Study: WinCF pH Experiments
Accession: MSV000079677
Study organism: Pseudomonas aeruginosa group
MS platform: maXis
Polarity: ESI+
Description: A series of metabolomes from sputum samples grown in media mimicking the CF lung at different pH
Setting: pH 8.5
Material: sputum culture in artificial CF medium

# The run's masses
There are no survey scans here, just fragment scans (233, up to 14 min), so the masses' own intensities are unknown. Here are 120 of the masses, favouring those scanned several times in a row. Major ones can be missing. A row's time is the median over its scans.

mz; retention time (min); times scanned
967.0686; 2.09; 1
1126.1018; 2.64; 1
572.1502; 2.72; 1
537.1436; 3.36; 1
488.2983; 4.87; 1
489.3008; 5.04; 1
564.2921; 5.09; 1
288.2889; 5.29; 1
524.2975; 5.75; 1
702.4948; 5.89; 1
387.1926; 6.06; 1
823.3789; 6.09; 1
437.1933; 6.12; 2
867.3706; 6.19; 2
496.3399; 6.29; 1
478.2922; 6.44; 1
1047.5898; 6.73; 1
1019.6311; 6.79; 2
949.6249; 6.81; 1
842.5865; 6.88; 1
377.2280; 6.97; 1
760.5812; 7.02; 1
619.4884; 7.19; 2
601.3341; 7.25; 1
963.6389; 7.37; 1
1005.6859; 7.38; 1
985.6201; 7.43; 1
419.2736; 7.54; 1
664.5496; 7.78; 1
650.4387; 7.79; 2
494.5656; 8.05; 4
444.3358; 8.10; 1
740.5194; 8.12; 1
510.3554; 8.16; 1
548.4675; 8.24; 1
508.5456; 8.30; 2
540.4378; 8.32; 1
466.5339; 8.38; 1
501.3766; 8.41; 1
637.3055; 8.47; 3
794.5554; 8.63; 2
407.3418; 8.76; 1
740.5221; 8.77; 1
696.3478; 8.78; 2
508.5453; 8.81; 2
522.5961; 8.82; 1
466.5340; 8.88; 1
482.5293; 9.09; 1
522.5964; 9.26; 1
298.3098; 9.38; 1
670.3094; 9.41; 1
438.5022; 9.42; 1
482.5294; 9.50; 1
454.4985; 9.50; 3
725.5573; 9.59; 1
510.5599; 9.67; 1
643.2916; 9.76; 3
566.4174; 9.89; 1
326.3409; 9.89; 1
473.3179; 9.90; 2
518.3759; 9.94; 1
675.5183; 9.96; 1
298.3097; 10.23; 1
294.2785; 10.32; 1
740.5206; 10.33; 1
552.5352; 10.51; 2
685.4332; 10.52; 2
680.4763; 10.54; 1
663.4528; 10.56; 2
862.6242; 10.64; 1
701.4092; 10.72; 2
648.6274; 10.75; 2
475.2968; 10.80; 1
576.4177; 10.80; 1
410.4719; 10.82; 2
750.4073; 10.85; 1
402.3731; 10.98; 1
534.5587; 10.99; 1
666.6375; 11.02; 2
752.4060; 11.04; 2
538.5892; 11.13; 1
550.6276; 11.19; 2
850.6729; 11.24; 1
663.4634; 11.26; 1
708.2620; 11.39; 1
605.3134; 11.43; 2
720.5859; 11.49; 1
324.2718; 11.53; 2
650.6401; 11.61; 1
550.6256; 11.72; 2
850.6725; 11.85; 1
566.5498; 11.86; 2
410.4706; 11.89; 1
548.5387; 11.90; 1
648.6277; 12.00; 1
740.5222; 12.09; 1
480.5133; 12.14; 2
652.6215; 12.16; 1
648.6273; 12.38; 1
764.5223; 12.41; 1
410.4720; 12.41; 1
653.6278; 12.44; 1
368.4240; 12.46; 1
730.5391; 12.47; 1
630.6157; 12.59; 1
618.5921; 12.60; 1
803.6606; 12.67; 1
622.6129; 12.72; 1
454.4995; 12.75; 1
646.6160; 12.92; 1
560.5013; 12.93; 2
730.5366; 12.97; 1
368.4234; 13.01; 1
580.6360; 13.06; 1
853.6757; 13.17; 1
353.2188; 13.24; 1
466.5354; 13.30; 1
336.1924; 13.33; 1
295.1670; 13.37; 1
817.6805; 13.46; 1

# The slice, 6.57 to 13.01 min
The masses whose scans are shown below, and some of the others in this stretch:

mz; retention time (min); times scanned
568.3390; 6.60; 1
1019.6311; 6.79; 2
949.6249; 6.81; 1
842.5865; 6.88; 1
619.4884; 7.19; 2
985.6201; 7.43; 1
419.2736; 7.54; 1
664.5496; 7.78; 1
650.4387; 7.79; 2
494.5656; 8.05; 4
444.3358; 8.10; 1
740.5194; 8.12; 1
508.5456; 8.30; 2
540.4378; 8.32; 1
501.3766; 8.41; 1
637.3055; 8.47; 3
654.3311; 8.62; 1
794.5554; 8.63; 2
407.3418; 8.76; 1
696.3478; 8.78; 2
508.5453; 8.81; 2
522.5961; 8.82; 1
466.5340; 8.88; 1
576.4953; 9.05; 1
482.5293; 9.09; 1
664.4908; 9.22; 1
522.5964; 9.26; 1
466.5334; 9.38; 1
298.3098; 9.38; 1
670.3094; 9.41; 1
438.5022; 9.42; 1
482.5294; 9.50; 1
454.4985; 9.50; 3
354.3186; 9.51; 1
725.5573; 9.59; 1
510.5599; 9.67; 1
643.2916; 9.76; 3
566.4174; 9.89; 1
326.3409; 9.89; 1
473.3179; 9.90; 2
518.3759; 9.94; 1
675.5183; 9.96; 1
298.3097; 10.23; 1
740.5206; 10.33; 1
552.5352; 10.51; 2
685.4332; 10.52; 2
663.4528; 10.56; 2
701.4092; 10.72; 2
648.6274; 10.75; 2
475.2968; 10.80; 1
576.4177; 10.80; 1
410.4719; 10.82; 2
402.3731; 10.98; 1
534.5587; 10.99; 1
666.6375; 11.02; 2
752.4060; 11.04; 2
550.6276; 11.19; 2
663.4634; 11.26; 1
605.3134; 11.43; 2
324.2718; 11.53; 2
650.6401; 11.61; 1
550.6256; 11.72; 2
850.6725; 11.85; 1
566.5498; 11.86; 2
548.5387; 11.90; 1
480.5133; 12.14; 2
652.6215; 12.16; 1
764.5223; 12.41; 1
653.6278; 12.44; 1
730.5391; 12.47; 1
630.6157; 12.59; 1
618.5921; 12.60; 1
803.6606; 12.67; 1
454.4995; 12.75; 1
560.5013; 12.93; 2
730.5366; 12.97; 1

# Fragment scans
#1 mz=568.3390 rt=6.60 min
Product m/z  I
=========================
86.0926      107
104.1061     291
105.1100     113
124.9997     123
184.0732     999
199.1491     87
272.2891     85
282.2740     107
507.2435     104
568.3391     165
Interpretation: LPC 22:6, C30H50NO7P, [M+H]+; lysophosphatidylcholine by its class-specific fragments. Double-bond position and branching are not determined.
Assigned peaks:
- m/z 568.3391 precursor
- m/z 199.1491 C15H19+
- m/z 124.9997 C2H6O4P+
- m/z 104.1061 C5H14NO+

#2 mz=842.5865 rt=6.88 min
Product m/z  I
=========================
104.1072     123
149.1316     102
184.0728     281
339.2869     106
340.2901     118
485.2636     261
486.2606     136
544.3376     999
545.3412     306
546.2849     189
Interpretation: Low-mass fragments fit 149.1316 C11H17+, 104.1072 C5H14NO+.

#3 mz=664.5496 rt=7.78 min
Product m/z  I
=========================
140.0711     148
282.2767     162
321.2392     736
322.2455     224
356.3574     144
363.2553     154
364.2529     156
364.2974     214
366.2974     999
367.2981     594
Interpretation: Ion formula probably C40H74NO6+. This scan alone may not settle the call.

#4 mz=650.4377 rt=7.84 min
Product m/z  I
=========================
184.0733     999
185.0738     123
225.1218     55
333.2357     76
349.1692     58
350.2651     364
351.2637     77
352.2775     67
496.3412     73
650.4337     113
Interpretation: Probably PC 25:1;O, C33H64NO9P, as [M+H]+. Confidence 0.74.
Assigned peaks:
- m/z 650.4337 precursor
- m/z 496.3412 C24H51NO7P+
- m/z 351.2637 C18H40O4P+

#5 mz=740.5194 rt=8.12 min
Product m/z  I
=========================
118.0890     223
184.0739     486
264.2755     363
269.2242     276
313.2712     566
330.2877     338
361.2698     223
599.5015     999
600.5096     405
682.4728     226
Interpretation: Composition C41H75NO8P+; not identified further. This scan alone may not settle the call.

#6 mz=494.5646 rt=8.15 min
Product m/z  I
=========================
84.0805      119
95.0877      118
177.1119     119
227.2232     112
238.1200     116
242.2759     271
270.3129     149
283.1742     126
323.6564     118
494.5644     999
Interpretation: Ion formula probably C34H72N+. This scan alone may not settle the call.

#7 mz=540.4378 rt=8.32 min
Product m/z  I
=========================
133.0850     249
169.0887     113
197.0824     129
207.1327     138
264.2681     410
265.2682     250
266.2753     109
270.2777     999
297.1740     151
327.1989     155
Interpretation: Unknown.

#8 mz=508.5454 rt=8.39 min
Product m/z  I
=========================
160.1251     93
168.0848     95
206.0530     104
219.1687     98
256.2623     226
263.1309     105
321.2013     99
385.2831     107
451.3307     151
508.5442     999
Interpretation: Ion formula probably C34H70NO+.

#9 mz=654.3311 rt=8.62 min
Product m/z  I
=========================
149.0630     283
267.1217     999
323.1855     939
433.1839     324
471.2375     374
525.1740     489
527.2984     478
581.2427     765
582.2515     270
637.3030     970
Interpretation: Ion formula probably C33H54NO8P2+. This spectrum alone may not be enough to confirm it. Confidence 0.64.
Candidates for C33H50O8P2 [M+NH4]+, with the chance of each:
- CC(C)(C)c1ccc(OP2(=O)OCC3(CO2)COP(=O)(Oc2ccc(C(C)(C)C)cc2C(C)(C)C)OC3)c(C(C)(C)C)c1 (0.30)
- something else (0.70)
Assigned peaks:
- m/z 637.3030 C33H51O8P2+ (NH3 lost)
- m/z 582.2515 C29H44O8P2+•
- m/z 581.2427 C29H43O8P2+ (C4H11N lost)
- m/z 323.1855 C18H27O5+
- m/z 267.1217 C14H19O5+

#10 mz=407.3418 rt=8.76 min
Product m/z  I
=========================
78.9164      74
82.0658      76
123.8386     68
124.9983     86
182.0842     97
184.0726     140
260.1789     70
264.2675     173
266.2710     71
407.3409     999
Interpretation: Low-mass fragments fit 82.0658 C5H8N+.

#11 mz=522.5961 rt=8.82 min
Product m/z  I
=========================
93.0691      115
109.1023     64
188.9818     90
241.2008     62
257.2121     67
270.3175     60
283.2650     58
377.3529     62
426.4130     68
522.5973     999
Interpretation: Ion formula probably C36H76N+.

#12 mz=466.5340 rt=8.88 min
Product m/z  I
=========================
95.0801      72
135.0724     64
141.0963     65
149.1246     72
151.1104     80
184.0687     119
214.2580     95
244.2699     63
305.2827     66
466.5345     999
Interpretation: Ion formula probably C32H68N+. This scan alone may not settle the call.

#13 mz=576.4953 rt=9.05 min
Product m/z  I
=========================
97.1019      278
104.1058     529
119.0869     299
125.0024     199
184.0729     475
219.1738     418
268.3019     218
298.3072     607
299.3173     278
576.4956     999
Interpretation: Low-mass fragments fit 97.1019 C7H13+.

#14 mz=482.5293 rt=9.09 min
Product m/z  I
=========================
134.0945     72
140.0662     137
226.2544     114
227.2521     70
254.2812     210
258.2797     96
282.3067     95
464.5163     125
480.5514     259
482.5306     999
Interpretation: Composition C32H68NO+; not identified further. This scan alone may not settle the call.

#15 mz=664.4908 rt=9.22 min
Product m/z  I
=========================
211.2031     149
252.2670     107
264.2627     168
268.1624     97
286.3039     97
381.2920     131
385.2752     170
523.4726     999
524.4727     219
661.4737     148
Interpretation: Composition C35H71NO8P+; not identified further. Confidence 0.96.
Assigned peaks:
- m/z 523.4726 C33H63O4+
- m/z 252.2670 C17H34N+

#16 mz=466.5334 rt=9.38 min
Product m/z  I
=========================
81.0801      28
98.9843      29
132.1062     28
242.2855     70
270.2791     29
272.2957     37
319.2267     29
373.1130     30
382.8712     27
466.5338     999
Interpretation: Ion formula probably C32H68N+.

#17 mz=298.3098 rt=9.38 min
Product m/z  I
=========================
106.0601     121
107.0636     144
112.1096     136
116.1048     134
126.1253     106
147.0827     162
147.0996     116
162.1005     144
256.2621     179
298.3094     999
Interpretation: Ion formula probably C19H40NO+. Some main peaks are unassigned, so the spectrum may be mixed.

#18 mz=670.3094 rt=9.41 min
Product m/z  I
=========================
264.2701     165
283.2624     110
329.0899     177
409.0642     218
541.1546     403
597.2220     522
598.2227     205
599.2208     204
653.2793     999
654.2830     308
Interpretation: Mass differences fit NH3 to 653.2793. Tentative formulas, best first: C36H43F3N3O6+, score 0.11; C36H45N3NaO8+, score 0.11.

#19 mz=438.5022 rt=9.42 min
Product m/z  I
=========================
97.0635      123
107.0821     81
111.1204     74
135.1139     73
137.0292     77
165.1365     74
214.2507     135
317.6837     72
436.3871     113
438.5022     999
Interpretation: Ion formula probably C30H64N+.

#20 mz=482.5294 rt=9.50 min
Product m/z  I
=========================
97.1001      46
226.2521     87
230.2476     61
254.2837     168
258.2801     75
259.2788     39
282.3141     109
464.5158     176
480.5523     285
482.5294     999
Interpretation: Ion C32H68NO+, likely [M+H]+ of C32H67NO; structure open. Confidence 0.81.
Candidates for C32H67NO [M+H]+, with the chance of each:
- N-hexadecylhexadecan-1-amine oxide, CCCCCCCCCCCCCCCC[NH+]([O-])CCCCCCCCCCCCCCCC (0.26)
- CCCCCCCCCCCCCCCCCC[NH+]([O-])CCCCCCCCCCCCCC (in silico) (0.05)
- something else (0.69)
Assigned peaks:
- m/z 482.5294 precursor
- m/z 464.5158 C32H66N+ (H2O lost)
- m/z 282.3141 C19H40N+
- m/z 258.2801 C16H36NO+
- m/z 254.2837 C17H36N+
- m/z 230.2476 C14H32NO+
- m/z 226.2521 C15H32N+
- m/z 97.1001 C7H13+

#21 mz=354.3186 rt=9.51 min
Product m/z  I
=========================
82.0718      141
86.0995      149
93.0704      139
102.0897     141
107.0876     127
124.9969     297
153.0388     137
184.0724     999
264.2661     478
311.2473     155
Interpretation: Low-mass fragments fit 93.0704 C7H9+.

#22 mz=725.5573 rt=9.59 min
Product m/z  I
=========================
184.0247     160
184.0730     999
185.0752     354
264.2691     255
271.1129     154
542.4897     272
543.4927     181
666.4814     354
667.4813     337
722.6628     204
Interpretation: A weak lead: SM 36:3;O3, C41H79N2O7P, [M+H-H2O]+. Confidence 0.57.
Assigned peaks:
- m/z 667.4813 C37H68N2O6P+ (C4H10 lost)
- m/z 666.4814 C38H69NO6P+ (C3H9N lost)
- m/z 271.1129 C20H15O+
- m/z 264.2691 C18H34N+

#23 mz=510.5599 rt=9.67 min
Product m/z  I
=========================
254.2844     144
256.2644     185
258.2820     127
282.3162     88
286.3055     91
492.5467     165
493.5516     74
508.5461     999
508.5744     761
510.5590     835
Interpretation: Composition C34H72NO+; not identified further. This scan alone may not settle the call.

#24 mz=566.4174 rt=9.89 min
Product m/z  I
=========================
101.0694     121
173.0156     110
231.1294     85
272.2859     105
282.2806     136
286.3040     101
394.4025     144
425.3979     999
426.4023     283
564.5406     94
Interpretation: Composition C29H61NO7P+; not identified further. Confidence 0.94.
Assigned peaks:
- m/z 425.3979 C27H53O3+
- m/z 394.4025 C26H52NO+
- m/z 282.2806 C18H36NO+

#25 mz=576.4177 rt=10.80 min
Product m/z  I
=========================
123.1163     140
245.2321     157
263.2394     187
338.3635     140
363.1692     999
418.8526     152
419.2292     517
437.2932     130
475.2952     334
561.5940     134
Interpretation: Low-mass fragments fit 123.1163 C9H15+.

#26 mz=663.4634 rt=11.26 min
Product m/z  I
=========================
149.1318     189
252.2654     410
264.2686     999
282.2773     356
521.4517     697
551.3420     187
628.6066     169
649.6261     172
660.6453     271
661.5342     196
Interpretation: Low-mass fragments fit 149.1318 C11H17+.

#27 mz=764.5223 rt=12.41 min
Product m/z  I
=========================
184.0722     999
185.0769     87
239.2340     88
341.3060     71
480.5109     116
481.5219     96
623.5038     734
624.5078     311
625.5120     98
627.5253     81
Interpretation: Composition C43H75NO8P+; not identified further. Confidence 0.99.
Assigned peaks:
- m/z 623.5038 C41H67O4+
- m/z 480.5109 C32H66NO+
- m/z 341.3060 C21H41O3+

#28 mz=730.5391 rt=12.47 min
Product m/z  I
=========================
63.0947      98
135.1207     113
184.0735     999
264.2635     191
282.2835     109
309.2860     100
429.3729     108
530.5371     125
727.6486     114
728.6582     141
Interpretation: PC 32:2, C40H76NO8P, [M+H]+; phosphatidylcholine by its class-specific fragments.
Assigned peaks:
- m/z 429.3729 C29H49O2+

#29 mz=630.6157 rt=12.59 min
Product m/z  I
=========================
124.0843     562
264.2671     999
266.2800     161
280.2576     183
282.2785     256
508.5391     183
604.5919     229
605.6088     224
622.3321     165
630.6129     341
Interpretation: Cer 18:1;O2/24:1, C42H81NO3, [M+H-H2O]+; ceramide by its class-specific fragments.
Assigned peaks:
- m/z 630.6129 precursor
- m/z 282.2785 C18H36NO+
- m/z 264.2671 C18H34N+

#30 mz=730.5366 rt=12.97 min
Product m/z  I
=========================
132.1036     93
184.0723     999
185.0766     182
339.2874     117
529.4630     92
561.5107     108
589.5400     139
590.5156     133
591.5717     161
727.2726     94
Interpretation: Fragments are those of a phosphatidylcholine. Mass fits PC 32:2, C40H76NO8P, as [M+H]+.
Assigned peaks:
- m/z 591.5717 C39H75O3+
- m/z 590.5156 C37H68NO4+
- m/z 529.4630 C35H61O3+
- m/z 339.2874 C21H39O3+

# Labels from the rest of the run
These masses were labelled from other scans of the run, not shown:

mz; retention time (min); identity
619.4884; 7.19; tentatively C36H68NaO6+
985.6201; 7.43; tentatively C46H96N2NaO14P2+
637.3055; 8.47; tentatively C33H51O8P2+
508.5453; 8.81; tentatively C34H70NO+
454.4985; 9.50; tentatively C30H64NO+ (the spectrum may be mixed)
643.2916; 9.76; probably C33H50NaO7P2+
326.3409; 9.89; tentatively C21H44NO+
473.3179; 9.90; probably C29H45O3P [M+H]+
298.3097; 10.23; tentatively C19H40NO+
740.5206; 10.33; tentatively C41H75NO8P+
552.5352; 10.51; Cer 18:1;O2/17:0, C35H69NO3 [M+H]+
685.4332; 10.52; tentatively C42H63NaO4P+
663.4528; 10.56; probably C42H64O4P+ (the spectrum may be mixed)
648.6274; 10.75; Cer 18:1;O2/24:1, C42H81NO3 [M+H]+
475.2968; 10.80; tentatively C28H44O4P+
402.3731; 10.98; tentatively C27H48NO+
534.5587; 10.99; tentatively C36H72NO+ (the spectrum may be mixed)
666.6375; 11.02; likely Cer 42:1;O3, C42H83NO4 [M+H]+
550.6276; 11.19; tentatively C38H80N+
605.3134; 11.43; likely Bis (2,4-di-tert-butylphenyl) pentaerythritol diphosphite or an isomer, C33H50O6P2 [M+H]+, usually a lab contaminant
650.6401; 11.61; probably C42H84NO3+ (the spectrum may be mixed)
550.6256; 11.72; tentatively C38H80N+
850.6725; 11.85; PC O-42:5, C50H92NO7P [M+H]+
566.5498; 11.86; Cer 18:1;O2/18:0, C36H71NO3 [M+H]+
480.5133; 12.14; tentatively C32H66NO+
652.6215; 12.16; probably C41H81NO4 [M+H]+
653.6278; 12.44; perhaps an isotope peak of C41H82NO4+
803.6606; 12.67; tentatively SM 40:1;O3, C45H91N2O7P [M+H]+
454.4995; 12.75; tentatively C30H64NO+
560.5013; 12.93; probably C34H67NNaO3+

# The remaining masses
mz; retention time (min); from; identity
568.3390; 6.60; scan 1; LPC 22:6, C30H50NO7P [M+H]+
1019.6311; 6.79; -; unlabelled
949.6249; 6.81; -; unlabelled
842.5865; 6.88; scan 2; unlabelled
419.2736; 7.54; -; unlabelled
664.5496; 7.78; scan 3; tentatively C40H74NO6+
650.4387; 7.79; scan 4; likely PC 25:1;O, C33H64NO9P [M+H]+
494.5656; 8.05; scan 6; tentatively C34H72N+
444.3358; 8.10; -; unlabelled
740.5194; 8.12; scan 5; probably C41H75NO8P+
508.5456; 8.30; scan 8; tentatively C34H70NO+
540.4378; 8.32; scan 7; unlabelled
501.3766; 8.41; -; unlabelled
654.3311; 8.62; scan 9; tentatively C33H54NO8P2+
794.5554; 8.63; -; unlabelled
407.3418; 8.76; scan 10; unlabelled
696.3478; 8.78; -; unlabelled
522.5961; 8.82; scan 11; tentatively C36H76N+
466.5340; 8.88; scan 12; tentatively C32H68N+
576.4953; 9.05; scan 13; unlabelled
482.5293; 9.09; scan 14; probably C32H68NO+
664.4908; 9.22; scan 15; C35H71NO8P+
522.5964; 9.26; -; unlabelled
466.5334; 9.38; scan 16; tentatively C32H68N+
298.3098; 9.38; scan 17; tentatively C19H40NO+ (the spectrum may be mixed)
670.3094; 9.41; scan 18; unlabelled
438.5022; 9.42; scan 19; tentatively C30H64N+
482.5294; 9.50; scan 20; probably C32H67NO [M+H]+
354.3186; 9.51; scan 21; unlabelled
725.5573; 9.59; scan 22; tentatively SM 36:3;O3, C41H79N2O7P [M+H-H2O]+
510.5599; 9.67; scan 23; probably C34H72NO+
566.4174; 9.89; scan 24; C29H61NO7P+
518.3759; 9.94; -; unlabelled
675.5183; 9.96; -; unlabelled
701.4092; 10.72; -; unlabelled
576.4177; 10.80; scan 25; unlabelled
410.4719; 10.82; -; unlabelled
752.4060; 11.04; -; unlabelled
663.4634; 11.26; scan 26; unlabelled
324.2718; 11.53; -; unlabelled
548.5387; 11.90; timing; probably [M+H-H2O]+ of the molecule that gives 566.5498 (Cer 18:1;O2/18:0)
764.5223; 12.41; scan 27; C43H75NO8P+
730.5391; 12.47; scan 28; PC 32:2, C40H76NO8P [M+H]+
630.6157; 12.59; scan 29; Cer 18:1;O2/24:1, C42H81NO3 [M+H-H2O]+
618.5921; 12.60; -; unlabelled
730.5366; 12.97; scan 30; PC 32:2, C40H76NO8P [M+H]+

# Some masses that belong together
- At 11.86 min, 2 masses probably come from one molecule, Cer 18:1;O2/18:0 (C36H71NO3): 566.5498 [M+H]+ and 548.5387 [M+H-H2O]+.